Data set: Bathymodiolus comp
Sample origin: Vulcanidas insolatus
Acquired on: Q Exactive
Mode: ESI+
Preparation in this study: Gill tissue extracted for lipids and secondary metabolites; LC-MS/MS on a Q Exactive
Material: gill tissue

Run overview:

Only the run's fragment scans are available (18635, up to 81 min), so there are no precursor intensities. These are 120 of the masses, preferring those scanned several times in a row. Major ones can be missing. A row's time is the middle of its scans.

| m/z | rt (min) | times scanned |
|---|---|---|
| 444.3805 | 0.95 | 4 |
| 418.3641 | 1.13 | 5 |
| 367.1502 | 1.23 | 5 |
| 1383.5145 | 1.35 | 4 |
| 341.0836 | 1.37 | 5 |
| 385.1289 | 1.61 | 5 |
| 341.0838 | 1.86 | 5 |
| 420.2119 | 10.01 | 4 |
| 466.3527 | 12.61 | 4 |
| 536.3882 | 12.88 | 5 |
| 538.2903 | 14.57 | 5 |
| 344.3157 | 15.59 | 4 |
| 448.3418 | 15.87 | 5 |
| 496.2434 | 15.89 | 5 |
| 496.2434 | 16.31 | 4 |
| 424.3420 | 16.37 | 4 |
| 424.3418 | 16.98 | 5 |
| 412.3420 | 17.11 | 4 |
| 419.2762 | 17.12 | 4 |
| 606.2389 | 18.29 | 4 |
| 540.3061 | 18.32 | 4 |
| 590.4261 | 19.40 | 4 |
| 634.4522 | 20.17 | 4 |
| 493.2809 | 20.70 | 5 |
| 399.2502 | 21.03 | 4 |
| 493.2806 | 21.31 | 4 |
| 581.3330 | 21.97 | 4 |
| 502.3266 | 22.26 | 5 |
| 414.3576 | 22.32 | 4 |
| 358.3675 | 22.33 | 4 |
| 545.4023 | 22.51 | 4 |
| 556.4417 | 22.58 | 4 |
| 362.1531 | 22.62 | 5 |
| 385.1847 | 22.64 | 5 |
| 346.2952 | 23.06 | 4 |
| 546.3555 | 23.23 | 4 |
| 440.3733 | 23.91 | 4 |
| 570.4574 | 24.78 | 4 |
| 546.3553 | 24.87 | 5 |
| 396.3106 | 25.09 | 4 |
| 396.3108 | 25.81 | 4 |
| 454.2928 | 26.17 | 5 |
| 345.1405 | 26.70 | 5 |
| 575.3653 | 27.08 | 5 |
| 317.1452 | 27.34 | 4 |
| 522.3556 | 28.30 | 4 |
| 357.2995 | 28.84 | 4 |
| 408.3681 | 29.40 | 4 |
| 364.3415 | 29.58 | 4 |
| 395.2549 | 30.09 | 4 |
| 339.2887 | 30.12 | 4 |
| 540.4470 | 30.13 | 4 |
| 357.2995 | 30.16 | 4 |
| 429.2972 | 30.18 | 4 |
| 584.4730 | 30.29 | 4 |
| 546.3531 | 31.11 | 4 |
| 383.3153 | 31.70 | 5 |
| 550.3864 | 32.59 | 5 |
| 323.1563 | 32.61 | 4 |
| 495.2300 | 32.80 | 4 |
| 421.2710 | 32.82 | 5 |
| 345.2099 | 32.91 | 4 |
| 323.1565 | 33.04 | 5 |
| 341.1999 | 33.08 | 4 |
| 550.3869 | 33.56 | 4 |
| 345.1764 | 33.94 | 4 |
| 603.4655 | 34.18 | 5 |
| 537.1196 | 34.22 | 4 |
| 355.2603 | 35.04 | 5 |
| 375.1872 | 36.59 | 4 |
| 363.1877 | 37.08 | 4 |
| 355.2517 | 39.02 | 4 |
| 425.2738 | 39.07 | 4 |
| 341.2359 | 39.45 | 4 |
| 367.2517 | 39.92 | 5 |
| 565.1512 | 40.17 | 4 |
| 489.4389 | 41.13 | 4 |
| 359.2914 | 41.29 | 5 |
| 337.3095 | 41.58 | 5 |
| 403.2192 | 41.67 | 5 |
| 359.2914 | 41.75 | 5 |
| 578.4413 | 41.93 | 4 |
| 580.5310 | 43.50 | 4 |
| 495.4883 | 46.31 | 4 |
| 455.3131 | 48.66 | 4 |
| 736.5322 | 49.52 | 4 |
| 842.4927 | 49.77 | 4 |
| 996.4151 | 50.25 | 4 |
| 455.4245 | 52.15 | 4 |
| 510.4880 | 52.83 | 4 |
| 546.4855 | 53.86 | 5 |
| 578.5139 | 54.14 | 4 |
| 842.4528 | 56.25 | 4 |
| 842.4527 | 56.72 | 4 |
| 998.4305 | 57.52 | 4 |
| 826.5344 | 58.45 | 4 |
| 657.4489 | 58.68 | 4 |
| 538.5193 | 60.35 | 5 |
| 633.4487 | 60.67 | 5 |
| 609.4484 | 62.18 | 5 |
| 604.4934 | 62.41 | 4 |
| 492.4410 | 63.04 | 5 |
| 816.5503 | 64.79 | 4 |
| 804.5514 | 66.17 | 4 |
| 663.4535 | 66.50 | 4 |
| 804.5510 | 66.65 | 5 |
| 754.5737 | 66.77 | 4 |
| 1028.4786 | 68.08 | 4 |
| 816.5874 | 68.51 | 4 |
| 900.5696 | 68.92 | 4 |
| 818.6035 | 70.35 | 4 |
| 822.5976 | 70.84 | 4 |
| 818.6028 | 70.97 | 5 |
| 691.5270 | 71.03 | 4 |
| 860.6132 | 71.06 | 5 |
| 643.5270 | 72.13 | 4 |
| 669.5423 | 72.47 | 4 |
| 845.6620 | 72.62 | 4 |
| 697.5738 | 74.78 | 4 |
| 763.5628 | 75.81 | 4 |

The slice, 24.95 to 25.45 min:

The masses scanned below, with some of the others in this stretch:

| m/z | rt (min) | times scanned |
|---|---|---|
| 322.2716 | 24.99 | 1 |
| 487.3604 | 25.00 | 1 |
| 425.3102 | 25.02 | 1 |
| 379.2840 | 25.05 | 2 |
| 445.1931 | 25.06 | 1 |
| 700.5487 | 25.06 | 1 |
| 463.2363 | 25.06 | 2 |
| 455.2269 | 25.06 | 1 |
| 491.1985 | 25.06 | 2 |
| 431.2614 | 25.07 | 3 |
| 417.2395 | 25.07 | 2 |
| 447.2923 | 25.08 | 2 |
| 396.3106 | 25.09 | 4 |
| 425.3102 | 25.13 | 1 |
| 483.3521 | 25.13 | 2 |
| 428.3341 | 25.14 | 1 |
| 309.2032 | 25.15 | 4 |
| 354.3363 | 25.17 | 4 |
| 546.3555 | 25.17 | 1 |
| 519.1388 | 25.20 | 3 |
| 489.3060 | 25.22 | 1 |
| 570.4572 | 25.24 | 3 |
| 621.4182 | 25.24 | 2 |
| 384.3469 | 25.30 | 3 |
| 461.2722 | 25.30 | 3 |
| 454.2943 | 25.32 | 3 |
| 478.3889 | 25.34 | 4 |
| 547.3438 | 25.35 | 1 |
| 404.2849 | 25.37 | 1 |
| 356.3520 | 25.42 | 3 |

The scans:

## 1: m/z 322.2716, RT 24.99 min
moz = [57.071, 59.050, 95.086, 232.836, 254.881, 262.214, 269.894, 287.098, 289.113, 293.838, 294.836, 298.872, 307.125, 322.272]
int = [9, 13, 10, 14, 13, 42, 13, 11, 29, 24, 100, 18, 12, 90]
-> Small ions: 95.086 C7H11+, 59.050 C3H7O+, 57.071 C4H9+. No confident formula. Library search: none.

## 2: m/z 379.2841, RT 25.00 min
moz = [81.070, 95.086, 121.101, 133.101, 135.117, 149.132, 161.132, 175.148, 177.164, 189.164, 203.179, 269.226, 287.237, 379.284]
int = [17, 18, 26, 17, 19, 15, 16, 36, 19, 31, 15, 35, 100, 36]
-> The ion is C23H39O4+. Class: Glycerolipids.
Fragment ions: m/z 81.070 C6H9+ | m/z 95.086 C7H11+ | m/z 121.101 C9H13+ | m/z 133.101 C10H13+ | m/z 135.117 C10H15+ | m/z 149.132 C11H17+ | m/z 161.132 C12H17+ | m/z 175.148 C13H19+ | m/z 177.164 C13H21+ | m/z 189.164 C14H21+ | m/z 203.179 C15H23+ | m/z 269.226 C20H29+ | m/z 379.284 precursor

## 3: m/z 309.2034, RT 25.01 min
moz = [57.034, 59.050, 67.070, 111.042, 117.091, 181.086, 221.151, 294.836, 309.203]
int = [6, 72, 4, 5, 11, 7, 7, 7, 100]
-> Tentatively 2,2,4-Trimethyl-1,3-pentadienol diisobutyrate, CC(C)C(=O)OCC(C)(C)C(OC(=O)C(C)C)C(C)C (C16H30O4, [M+Na]+).
Fragment ions: m/z 57.034 C3H5O+ | m/z 59.050 C3H7O+ | m/z 111.042 C4H8NaO2+ | m/z 117.091 C6H13O2+ | m/z 221.151 C12H22NaO2+ (C4H8O2 lost) | m/z 309.203 precursor
Ranked candidates for C16H30O4 [M+Na]+: 2,2,4-Trimethyl-1,3-pentadienol diisobutyrate, CC(C)C(=O)OCC(C)(C)C(OC(=O)C(C)C)C(C)C (52%) | something else (48%)

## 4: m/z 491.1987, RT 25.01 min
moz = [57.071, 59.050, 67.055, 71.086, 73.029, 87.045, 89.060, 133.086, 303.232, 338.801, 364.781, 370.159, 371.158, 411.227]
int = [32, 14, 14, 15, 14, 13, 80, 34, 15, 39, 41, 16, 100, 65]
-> Small ions: 89.060 C4H9O2+, 87.045 C4H7O2+, 73.029 C3H5O2+, 71.086 C5H11+, 67.055 C5H7+, 59.050 C3H7O+. No confident formula. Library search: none.

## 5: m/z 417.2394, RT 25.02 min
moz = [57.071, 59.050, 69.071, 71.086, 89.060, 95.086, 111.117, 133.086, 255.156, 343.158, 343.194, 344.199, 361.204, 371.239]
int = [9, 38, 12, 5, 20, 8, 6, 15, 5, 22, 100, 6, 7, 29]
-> Small ions: 111.117 C8H15+, 95.086 C7H11+, 89.060 C4H9O2+, 71.086 C5H11+, 57.071 C4H9+. No confident formula. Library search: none.

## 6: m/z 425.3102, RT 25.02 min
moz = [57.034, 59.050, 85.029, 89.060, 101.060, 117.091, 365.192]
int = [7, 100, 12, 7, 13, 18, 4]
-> Likely PPG (7), CC(O)COC(C)COC(C)COC(C)COC(C)COC(C)COC(C)CO (C21H44O8, [M+H]+). Class: Organooxygen compounds.
Fragment ions: m/z 57.034 C3H5O+ | m/z 59.050 C3H7O+ | m/z 85.029 C4H5O2+ | m/z 89.060 C4H9O2+ (*COC(C)CO) | m/z 101.060 C5H9O2+ | m/z 117.091 C6H13O2+
Ranked candidates for C21H44O8 [M+H]+: PPG (7), CC(O)COC(C)COC(C)COC(C)COC(C)COC(C)COC(C)CO (71%) | something else (29%)

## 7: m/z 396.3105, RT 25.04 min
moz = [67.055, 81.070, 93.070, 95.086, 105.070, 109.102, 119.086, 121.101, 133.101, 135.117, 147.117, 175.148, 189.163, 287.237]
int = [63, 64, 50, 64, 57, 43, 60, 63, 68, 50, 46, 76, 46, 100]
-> The ion is C23H42NO4+.
Fragment ions: m/z 67.055 C5H7+ | m/z 81.070 C6H9+ | m/z 93.070 C7H9+ | m/z 95.086 C7H11+ | m/z 105.070 C8H9+ | m/z 109.102 C8H13+ | m/z 119.086 C9H11+ | m/z 121.101 C9H13+ | m/z 133.101 C10H13+ | m/z 135.117 C10H15+ | m/z 147.117 C11H15+ | m/z 175.148 C13H19+

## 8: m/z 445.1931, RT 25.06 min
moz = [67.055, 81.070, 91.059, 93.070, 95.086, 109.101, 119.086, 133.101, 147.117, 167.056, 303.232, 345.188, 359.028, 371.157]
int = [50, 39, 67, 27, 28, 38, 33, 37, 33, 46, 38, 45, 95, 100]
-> Small ions: 147.117 C11H15+, 133.101 C10H13+, 119.086 C9H11+, 109.101 C8H13+, 95.086 C7H11+, 93.070 C7H9+, 81.070 C6H9+, 67.055 C5H7+. No confident formula. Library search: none.

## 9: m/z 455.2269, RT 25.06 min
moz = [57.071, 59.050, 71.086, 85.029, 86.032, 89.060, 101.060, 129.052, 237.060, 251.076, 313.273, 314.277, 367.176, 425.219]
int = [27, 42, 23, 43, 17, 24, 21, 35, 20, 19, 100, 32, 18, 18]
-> Small ions: 101.060 C5H9O2+, 89.060 C4H9O2+, 85.029 C4H5O2+, 71.086 C5H11+, 57.071 C4H9+. No confident formula. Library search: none.

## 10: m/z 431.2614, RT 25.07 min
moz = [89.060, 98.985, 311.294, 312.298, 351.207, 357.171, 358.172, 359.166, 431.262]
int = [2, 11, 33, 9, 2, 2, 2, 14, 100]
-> The ion is C20H40NaO8+. Another ion of the same compound would help confirm this.

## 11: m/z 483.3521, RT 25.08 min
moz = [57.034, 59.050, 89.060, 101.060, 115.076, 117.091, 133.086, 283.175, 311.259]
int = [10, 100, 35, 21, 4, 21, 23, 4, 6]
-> [M+H]+ of C24H50O9; probably PPG (8), CC(O)COC(C)COC(C)COC(C)COC(C)COC(C)COC(C)COC(C)CO or a near isomer. Class: Organooxygen compounds.
Fragment ions: m/z 57.034 C3H5O+ | m/z 59.050 C3H7O+ | m/z 89.060 C4H9O2+ | m/z 101.060 C5H9O2+ | m/z 115.076 C6H11O2+ | m/z 117.091 C6H13O2+ | m/z 133.086 C6H13O3+ | m/z 283.175 C12H27O7+
Ranked candidates for C24H50O9 [M+H]+: PPG (8), CC(O)COC(C)COC(C)COC(C)COC(C)COC(C)COC(C)COC(C)CO (25%) | CC(O)COC(C)COC(C)COC(C)COCC(C)OCC(C)OCC(C)OCC(C)O (12%) | something else (63%)

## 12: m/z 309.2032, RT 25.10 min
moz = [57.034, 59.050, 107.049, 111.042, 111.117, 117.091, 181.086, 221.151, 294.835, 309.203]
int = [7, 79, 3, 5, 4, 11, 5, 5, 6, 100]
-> Tentatively 2,2,4-Trimethyl-1,3-pentadienol diisobutyrate, CC(C)C(=O)OCC(C)(C)C(OC(=O)C(C)C)C(C)C (C16H30O4, [M+Na]+).
Fragment ions: m/z 57.034 C3H5O+ | m/z 59.050 C3H7O+ | m/z 107.049 C7H7O+ | m/z 111.042 C4H8NaO2+ | m/z 111.117 C8H15+ | m/z 117.091 C6H13O2+ | m/z 221.151 C12H22NaO2+ (C4H8O2 lost) | m/z 309.203 precursor
Ranked candidates for C16H30O4 [M+Na]+: 2,2,4-Trimethyl-1,3-pentadienol diisobutyrate, CC(C)C(=O)OCC(C)(C)C(OC(=O)C(C)C)C(C)C (52%) | something else (48%)

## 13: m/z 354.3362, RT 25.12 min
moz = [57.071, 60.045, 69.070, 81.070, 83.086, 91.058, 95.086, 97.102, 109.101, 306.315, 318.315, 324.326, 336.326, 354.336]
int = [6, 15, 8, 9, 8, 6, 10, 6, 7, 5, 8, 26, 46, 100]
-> Ion C22H44NO2+, likely [M+H]+ of C22H43NO2; structure open.

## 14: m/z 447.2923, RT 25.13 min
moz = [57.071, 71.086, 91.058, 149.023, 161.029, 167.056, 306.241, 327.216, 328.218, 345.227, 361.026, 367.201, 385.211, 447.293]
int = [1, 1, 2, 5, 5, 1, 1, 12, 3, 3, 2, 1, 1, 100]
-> The ion is C21H44NaO8+. Another ion of the same compound would help confirm this.

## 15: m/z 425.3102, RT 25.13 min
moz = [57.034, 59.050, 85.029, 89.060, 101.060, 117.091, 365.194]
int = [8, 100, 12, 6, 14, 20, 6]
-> Likely PPG (7), CC(O)COC(C)COC(C)COC(C)COC(C)COC(C)COC(C)CO (C21H44O8, [M+H]+). Class: Organooxygen compounds.
Fragment ions: m/z 57.034 C3H5O+ | m/z 59.050 C3H7O+ | m/z 85.029 C4H5O2+ | m/z 89.060 C4H9O2+ (*COC(C)CO) | m/z 101.060 C5H9O2+ | m/z 117.091 C6H13O2+
Ranked candidates for C21H44O8 [M+H]+: PPG (7), CC(O)COC(C)COC(C)COC(C)COC(C)COC(C)COC(C)CO (71%) | something else (29%)

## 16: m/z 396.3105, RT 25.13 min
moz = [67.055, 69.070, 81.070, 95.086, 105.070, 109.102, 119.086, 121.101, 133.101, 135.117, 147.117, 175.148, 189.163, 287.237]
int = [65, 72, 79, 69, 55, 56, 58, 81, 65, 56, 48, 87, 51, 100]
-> The ion is C23H42NO4+.
Fragment ions: m/z 67.055 C5H7+ | m/z 69.070 C5H9+ | m/z 81.070 C6H9+ | m/z 95.086 C7H11+ | m/z 105.070 C8H9+ | m/z 109.102 C8H13+ | m/z 119.086 C9H11+ | m/z 121.101 C9H13+ | m/z 133.101 C10H13+ | m/z 135.117 C10H15+ | m/z 147.117 C11H15+ | m/z 175.148 C13H19+ | m/z 189.163 C14H21+

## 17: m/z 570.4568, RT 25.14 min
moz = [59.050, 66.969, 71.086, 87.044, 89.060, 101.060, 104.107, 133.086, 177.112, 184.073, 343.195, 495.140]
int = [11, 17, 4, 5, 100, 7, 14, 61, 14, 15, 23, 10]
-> Tentative composition C29H64NO9+.
Fragment ions: m/z 59.050 C3H7O+ | m/z 71.086 C5H11+ | m/z 87.044 C4H7O2+ | m/z 89.060 C4H9O2+ | m/z 101.060 C5H9O2+ | m/z 133.086 C6H13O3+ | m/z 177.112 C8H17O4+
Ranked candidates for C29H60O9 [M+NH4]+: CCCCCCCCCCCCCOCCOCCOCCOCCOCCOCCOCCOCCO (12%) | CCCCCCCCCCCCOCC(C)OCCOCCOCCOCCOCCOCCOCCO (4%) | something else (84%)

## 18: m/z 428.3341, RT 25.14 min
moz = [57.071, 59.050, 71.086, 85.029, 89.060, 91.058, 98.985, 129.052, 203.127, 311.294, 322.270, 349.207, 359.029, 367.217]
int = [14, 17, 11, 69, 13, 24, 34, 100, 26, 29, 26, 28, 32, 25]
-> Small ions: 89.060 C4H9O2+, 85.029 C4H5O2+, 71.086 C5H11+. No confident formula. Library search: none.

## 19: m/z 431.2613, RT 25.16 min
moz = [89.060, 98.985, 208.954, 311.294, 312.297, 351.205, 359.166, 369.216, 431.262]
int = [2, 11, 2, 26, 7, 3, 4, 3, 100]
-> Tentative composition C20H40NaO8+. Another ion of the same compound would help confirm this.

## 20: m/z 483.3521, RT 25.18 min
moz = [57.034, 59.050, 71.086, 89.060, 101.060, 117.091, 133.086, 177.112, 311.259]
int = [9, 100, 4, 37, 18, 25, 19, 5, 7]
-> [M+H]+ of C24H50O9; probably PPG (8), CC(O)COC(C)COC(C)COC(C)COC(C)COC(C)COC(C)COC(C)CO or a near isomer. Class: Organooxygen compounds.
Fragment ions: m/z 57.034 C3H5O+ | m/z 59.050 C3H7O+ | m/z 71.086 C5H11+ | m/z 89.060 C4H9O2+ | m/z 101.060 C5H9O2+ | m/z 117.091 C6H13O2+ | m/z 133.086 C6H13O3+ | m/z 177.112 C8H17O4+
Ranked candidates for C24H50O9 [M+H]+: PPG (8), CC(O)COC(C)COC(C)COC(C)COC(C)COC(C)COC(C)COC(C)CO (25%) | CC(O)COC(C)COC(C)COC(C)COCC(C)OCC(C)OCC(C)OCC(C)O (12%) | something else (63%)

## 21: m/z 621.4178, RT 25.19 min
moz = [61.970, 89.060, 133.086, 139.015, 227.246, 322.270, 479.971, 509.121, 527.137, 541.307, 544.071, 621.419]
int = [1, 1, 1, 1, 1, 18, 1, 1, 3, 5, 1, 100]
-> The ion is C30H62NaO11+. Another ion of the same compound would help confirm this.

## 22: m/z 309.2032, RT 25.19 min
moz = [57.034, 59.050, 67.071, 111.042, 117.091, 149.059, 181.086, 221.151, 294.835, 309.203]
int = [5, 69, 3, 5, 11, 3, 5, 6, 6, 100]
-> Tentatively 2,2,4-Trimethyl-1,3-pentadienol diisobutyrate, CC(C)C(=O)OCC(C)(C)C(OC(=O)C(C)C)C(C)C (C16H30O4, [M+Na]+).
Fragment ions: m/z 57.034 C3H5O+ | m/z 59.050 C3H7O+ | m/z 111.042 C4H8NaO2+ | m/z 117.091 C6H13O2+ | m/z 221.151 C12H22NaO2+ (C4H8O2 lost) | m/z 309.203 precursor
Ranked candidates for C16H30O4 [M+Na]+: 2,2,4-Trimethyl-1,3-pentadienol diisobutyrate, CC(C)C(=O)OCC(C)(C)C(OC(=O)C(C)C)C(C)C (52%) | something else (48%)

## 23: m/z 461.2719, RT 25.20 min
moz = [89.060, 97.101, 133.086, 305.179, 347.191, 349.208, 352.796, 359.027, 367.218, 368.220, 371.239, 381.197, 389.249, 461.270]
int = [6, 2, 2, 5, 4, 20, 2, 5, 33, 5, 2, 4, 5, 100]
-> Small ions: 133.086 C6H13O3+, 89.060 C4H9O2+. No confident formula. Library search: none.

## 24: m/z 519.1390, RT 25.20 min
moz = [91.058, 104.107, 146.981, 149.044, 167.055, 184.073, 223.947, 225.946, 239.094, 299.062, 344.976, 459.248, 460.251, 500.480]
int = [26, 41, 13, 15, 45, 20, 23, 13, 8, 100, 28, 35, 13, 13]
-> Likely siloxane background ion.

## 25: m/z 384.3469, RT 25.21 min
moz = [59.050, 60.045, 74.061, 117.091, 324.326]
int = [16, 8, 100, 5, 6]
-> The ion is C23H46NO3+.
Fragment ions: m/z 59.050 C3H7O+ | m/z 60.045 C2H6NO+ | m/z 74.061 C3H8NO+ | m/z 117.091 C6H13O2+

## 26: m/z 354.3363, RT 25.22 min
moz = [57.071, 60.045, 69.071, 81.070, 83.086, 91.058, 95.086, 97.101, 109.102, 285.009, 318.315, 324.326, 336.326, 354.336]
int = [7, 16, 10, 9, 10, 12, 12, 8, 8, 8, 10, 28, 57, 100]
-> The ion is C22H44NO2+.

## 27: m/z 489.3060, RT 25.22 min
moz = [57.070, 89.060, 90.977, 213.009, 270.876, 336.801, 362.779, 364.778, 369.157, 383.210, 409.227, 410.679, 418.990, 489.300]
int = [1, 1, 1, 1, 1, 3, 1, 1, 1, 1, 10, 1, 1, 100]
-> Small ions: 89.060 C4H9O2+, 57.070 C4H9+. No confident formula. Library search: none.

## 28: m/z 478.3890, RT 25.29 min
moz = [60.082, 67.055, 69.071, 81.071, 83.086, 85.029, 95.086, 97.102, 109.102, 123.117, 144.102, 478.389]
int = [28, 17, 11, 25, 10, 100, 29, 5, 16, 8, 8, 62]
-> The ion is C29H52NO4+. Class: Fatty Acyls.
Fragment ions: m/z 60.082 C3H10N+ | m/z 67.055 C5H7+ | m/z 69.071 C5H9+ | m/z 81.071 C6H9+ | m/z 83.086 C6H11+ | m/z 85.029 C4H5O2+ | m/z 95.086 C7H11+ | m/z 97.102 C7H13+ | m/z 109.102 C8H13+ | m/z 123.117 C9H15+ | m/z 144.102 C7H14NO2+ | m/z 478.389 precursor

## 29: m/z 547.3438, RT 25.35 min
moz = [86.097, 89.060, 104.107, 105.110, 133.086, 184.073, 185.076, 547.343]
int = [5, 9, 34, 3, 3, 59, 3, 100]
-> Small ions: 104.107 C5H14NO+, 89.060 C4H9O2+, 86.097 C5H12N+. No confident formula. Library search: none.

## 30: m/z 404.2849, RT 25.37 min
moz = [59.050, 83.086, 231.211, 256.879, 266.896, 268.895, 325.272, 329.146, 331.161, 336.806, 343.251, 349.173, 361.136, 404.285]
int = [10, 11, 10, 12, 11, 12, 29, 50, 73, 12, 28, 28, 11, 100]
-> Small ions: 83.086 C6H11+. No confident formula. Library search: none.

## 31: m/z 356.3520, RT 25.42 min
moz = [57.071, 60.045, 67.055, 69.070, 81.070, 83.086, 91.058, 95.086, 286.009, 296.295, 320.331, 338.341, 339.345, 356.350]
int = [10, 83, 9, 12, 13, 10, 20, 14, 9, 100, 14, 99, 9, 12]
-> Ion C22H46NO2+, likely [M+H]+ of C22H45NO2; structure open.

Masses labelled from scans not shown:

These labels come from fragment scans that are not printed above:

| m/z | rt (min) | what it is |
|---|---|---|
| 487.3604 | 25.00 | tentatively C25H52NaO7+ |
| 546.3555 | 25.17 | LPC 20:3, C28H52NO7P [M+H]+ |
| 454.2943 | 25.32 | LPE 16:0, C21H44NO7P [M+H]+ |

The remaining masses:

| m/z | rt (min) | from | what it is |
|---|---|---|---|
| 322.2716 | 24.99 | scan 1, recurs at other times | unlabelled (perhaps background, or a peak's tail) |
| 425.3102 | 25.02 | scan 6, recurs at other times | likely PPG (7), C21H44O8 [M+H]+, usually a lab contaminant (perhaps background, or a peak's tail) |
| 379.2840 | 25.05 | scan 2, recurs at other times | C23H39O4+ (perhaps background, or a peak's tail) |
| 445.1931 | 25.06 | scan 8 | unlabelled |
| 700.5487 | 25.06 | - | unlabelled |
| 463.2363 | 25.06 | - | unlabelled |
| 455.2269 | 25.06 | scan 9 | unlabelled |
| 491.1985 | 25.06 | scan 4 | unlabelled |
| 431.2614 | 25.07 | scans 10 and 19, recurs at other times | probably C20H40NaO8+ (perhaps background, or a peak's tail) |
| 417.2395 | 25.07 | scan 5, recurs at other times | unlabelled (perhaps background, or a peak's tail) |
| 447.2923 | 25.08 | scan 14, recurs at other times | probably C21H44NaO8+ (perhaps background, or a peak's tail) |
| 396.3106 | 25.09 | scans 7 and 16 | C23H42NO4+ |
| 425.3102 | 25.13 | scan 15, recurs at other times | likely PPG (7), C21H44O8 [M+H]+, usually a lab contaminant (perhaps background, or a peak's tail) |
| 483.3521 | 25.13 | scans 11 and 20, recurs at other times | likely PPG (8) or an isomer, C24H50O9 [M+H]+, usually a lab contaminant (perhaps background, or a peak's tail) |
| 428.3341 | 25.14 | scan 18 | unlabelled |
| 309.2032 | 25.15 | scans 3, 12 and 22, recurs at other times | tentatively 2,2,4-Trimethyl-1,3-pentadienol diisobutyrate, C16H30O4 [M+Na]+, usually a lab contaminant (perhaps background, or a peak's tail) |
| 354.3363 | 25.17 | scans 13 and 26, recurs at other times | probably C22H43NO2 [M+H]+ (perhaps background, or a peak's tail) |
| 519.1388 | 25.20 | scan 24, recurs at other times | probably a siloxane background ion (perhaps background, or a peak's tail) |
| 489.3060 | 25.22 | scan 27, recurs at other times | unlabelled (perhaps background, or a peak's tail) |
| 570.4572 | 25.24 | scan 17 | tentatively C29H64NO9+ |
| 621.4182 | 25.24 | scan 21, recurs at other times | probably C30H62NaO11+ (perhaps background, or a peak's tail) |
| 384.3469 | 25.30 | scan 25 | C23H46NO3+ |
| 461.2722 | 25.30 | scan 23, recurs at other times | unlabelled (perhaps background, or a peak's tail) |
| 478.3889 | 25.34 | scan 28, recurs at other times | C29H52NO4+ (perhaps background, or a peak's tail) |
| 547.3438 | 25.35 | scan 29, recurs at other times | unlabelled (perhaps background, or a peak's tail) |
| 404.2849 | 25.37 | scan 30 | unlabelled |
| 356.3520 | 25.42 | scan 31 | probably C22H45NO2 [M+H]+ |